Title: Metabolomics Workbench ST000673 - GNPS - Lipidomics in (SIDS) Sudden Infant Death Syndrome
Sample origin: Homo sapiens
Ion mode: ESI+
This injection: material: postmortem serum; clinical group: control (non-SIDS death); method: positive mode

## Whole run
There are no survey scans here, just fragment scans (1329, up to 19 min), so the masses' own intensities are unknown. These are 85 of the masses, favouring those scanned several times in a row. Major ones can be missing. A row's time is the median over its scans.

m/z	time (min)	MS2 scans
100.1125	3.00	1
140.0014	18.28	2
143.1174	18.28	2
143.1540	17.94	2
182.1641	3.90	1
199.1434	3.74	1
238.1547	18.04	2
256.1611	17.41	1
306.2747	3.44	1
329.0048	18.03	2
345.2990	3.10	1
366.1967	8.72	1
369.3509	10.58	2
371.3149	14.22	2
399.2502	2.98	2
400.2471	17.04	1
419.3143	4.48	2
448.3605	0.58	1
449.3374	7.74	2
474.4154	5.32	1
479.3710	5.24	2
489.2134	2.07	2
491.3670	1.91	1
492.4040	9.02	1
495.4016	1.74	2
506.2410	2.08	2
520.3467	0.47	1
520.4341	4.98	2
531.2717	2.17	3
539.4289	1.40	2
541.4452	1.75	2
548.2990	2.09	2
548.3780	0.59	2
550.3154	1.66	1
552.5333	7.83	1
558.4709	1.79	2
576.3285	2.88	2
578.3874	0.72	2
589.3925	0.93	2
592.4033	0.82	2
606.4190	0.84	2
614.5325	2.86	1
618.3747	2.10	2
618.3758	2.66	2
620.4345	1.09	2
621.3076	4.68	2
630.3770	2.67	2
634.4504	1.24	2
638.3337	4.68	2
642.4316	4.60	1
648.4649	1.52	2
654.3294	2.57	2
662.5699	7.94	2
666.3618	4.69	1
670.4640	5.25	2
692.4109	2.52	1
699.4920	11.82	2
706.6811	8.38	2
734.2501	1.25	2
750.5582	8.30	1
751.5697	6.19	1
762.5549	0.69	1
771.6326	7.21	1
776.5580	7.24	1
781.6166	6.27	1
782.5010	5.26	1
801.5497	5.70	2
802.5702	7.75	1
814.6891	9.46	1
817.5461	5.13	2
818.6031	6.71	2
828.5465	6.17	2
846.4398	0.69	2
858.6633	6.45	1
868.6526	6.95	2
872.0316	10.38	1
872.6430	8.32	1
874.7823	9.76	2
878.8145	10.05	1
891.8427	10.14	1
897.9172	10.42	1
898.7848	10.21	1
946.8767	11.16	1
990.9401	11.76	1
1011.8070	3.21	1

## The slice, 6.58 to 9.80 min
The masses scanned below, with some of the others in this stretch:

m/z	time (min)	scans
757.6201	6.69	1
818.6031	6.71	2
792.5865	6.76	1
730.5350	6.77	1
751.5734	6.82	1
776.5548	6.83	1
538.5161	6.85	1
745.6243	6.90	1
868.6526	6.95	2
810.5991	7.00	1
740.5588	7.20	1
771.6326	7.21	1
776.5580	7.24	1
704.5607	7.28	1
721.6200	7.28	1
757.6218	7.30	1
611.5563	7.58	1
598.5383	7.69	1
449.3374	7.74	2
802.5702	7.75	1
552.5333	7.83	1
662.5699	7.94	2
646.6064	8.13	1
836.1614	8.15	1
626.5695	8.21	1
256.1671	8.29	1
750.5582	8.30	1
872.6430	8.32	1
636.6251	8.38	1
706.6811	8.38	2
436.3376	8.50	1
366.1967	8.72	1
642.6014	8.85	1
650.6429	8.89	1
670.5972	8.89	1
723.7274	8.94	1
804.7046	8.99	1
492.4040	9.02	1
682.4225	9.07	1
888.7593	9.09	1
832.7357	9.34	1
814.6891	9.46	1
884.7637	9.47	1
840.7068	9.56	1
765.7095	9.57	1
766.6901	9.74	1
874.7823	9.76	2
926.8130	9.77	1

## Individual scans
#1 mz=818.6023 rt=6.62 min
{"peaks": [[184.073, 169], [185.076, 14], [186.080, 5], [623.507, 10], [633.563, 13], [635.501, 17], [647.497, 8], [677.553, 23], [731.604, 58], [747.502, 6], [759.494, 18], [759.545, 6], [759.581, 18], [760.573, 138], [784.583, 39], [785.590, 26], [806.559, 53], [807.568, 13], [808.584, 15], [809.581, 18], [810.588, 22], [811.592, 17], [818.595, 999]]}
ether phosphatidylcholine; PC O-40:7; C48H84NO7P; [M+H]+. Only the total of carbons and double bonds is known.
Assigned peaks: 184.073 = C5H15NO4P+; 677.553 = C45H73O4+; 760.573 = C46H81O6P+•

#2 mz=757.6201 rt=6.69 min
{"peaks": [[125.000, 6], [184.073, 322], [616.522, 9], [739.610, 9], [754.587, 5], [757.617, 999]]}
[M+H]+ of SM 38:2;O2, C43H85N2O6P (rule-based lipid annotation). Sum composition; the individual chains are not resolved.
Assigned peaks: 184.073 = C5H15NO4P+; 757.617 = C43H86N2O6P+ (precursor)

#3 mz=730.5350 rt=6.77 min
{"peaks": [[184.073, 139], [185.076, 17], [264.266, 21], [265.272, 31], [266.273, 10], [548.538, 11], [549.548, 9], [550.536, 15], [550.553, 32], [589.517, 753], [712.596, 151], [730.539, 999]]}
Composition C40H77NO8P+; not identified further. Class: Glycerophospholipids.
Assigned peaks: 184.073 = C5H15NO4P+; 550.553 = C36H72NO2+; 589.517 = C38H69O4+; 730.539 = C40H77NO8P+ (precursor)

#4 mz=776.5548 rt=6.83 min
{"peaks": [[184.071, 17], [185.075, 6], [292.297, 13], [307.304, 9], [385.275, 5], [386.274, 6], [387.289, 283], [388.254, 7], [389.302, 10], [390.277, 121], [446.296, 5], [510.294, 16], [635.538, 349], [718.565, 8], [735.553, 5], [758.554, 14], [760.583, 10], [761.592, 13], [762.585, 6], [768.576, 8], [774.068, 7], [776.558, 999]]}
Composition C45H79NO7P+; not identified further. Class: Glycerophospholipids.
Assigned peaks: 387.289 = C25H39O3+; 390.277 = C20H41NO4P+; 776.558 = C45H79NO7P+ (precursor)

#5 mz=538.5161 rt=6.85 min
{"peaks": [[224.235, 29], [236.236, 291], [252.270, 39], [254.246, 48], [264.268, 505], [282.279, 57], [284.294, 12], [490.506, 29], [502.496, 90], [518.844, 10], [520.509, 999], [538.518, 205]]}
[M+H]+ of Cer 34:1;O2, C34H67NO3 (rule-based lipid annotation). Sum composition; the individual chains are not resolved.
Assigned peaks: 254.246 = C16H32NO+; 264.268 = C18H34N+; 282.279 = C18H36NO+; 502.496 = C34H64NO+ (2 H2O lost); 520.509 = C34H66NO2+ (H2O lost); 538.518 = C34H68NO3+ (precursor)

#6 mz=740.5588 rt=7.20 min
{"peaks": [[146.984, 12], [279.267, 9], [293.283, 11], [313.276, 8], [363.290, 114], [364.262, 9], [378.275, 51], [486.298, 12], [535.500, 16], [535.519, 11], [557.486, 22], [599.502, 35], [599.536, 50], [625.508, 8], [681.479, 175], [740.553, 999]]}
Likely formula C40H80NO7P ([M+Na]+, ion C40H80NNaO7P+). Class: Glycerophospholipids.
Assigned peaks: 146.984 = C4H4O4P+; 279.267 = C19H35O+; 293.283 = C20H37O+; 363.290 = C23H39O3+; 599.536 = C38H72NaO3+; 681.479 = C37H71NaO7P+ (C3H9N lost); 740.553 = C40H80NNaO7P+ (precursor)

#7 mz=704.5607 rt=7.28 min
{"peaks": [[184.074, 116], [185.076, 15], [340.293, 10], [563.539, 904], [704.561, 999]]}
Composition C39H79NO7P+; not identified further. Class: Glycerophospholipids.
Assigned peaks: 563.539 = C37H71O3+; 704.561 = C39H79NO7P+ (precursor)

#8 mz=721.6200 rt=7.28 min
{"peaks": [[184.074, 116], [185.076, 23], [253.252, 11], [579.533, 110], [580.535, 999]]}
Candidate ion formulas, none certain: C40H86N2O6P+, score 0.08. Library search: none.

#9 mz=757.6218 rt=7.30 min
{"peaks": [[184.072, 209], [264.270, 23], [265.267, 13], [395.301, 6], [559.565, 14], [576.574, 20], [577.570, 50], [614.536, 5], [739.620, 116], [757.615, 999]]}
Lipid: SM 38:2;O2 (C43H85N2O6P, [M+H]+).
Assigned peaks: 184.072 = C5H15NO4P+; 264.270 = C18H34N+; 576.574 = C38H74NO2+; 577.570 = C42H73+; 757.615 = C43H86N2O6P+ (precursor)

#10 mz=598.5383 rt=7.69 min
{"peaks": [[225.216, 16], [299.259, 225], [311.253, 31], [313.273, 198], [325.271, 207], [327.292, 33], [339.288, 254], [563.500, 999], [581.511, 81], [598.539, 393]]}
diacylglycerol; DG 33:1; C36H68O5; [M+NH4]+. Sum composition; the individual chains are not resolved.
Assigned peaks: 299.259 = C18H35O3+; 313.273 = C19H37O3+; 339.288 = C21H39O3+; 581.511 = C36H69O5+ (NH3 lost); 598.539 = C36H72NO5+ (precursor)

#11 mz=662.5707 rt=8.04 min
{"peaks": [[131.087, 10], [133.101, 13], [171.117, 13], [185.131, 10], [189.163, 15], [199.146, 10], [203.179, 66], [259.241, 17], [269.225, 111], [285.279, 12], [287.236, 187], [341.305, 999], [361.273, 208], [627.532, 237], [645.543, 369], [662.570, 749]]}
DG 18:0_20:4, C41H72O5, [M+NH4]+; diacylglycerol by its class-specific fragments. Double-bond positions are not determined.
Assigned peaks: 203.179 = C15H23+; 269.225 = C20H29+; 287.236 = C20H31O+; 341.305 = C21H41O3+; 361.273 = C23H37O3+; 627.532 = C41H71O4+ (H2O + NH3 lost); 645.543 = C41H73O5+ (NH3 lost); 662.570 = C41H76NO5+ (precursor)

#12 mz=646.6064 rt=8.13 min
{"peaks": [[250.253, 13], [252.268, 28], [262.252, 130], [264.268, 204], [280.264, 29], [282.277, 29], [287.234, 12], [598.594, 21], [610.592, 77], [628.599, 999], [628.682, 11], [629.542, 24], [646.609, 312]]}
Losses from the precursor: H2O to 628.599. Candidate ion formulas, none certain: C37H80N3O5+, score 0.13. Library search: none.

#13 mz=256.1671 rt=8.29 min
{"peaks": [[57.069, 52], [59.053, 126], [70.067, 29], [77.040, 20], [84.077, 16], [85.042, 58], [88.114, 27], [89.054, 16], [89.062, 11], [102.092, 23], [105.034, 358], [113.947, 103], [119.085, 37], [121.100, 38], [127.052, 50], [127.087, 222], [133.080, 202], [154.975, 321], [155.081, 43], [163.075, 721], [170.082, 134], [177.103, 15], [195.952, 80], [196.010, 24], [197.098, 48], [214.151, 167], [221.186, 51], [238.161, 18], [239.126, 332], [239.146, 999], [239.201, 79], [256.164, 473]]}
By mass alone: 127.087 C6H11N2O+, 57.069 C4H9+. No formula scored well. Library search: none.

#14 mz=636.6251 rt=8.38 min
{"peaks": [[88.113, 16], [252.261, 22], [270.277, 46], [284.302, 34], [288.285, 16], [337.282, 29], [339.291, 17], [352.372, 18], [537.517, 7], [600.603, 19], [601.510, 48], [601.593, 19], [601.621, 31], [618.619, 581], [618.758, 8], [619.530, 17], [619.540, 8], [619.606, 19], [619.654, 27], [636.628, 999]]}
Likely formula C41H81NO3 ([M+H]+, ion C41H82NO3+).
Assigned peaks: 618.619 = C41H80NO2+ (H2O lost); 636.628 = C41H82NO3+ (precursor)

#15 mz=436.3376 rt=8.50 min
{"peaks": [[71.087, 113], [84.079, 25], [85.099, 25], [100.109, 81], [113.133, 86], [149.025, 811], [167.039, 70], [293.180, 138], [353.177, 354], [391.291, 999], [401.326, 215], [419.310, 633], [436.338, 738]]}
Losses from the precursor: NH3 to 419.310. By mass alone: 113.133 C8H17+. No formula scored well. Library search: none.

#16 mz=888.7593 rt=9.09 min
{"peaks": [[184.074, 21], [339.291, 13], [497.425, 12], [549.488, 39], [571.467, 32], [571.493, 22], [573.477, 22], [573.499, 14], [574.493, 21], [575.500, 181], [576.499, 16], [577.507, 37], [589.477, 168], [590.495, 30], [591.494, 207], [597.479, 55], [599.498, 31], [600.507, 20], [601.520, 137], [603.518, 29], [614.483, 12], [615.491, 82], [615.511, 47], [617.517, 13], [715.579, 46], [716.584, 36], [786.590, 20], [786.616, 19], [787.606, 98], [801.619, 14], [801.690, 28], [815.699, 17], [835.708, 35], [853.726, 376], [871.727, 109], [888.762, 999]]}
Ion formula probably C55H102NO7+. This scan alone may not settle the call.

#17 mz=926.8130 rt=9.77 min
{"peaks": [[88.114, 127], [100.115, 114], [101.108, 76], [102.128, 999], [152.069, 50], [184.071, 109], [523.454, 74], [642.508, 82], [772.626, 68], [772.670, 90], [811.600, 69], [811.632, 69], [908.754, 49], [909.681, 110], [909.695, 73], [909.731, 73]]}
Ion formula probably C59H108NO6+. Class: Glycerolipids. This scan alone may not settle the call.
Assigned peaks: 642.508 = C40H68NO5+

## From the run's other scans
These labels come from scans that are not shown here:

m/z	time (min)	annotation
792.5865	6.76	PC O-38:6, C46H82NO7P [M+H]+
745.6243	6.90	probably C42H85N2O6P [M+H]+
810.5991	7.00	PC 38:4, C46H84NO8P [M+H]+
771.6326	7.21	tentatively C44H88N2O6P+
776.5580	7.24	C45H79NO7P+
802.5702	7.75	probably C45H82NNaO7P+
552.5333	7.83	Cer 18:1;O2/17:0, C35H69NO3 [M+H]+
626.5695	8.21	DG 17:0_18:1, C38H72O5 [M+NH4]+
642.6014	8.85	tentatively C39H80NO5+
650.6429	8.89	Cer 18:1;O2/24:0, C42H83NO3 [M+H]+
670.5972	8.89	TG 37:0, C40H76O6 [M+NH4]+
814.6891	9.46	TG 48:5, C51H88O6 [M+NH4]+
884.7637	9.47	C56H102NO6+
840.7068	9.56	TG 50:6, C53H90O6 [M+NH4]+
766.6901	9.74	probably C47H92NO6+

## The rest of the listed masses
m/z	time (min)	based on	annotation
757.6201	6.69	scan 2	SM 38:2;O2, C43H85N2O6P [M+H]+
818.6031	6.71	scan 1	PC O-40:7, C48H84NO7P [M+H]+
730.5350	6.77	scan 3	C40H77NO8P+
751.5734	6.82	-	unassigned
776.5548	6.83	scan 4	C45H79NO7P+
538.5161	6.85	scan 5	Cer 34:1;O2, C34H67NO3 [M+H]+
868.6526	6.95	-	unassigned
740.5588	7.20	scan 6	probably C40H80NO7P [M+Na]+
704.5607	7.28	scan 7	C39H79NO7P+
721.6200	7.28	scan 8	unassigned
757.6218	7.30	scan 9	SM 38:2;O2, C43H85N2O6P [M+H]+
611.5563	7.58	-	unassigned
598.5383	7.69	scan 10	DG 33:1, C36H68O5 [M+NH4]+
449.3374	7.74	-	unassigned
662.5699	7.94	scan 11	DG 18:0_20:4, C41H72O5 [M+NH4]+
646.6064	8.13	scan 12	unassigned
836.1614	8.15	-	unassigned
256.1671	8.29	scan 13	unassigned
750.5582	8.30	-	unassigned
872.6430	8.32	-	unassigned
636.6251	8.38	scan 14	probably C41H81NO3 [M+H]+
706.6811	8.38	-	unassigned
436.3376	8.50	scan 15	unassigned
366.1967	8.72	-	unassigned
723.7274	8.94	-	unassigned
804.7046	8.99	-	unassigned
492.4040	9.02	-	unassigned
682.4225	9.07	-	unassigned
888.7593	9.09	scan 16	tentatively C55H102NO7+
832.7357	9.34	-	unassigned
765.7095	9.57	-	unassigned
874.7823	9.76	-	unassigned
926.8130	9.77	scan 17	tentatively C59H108NO6+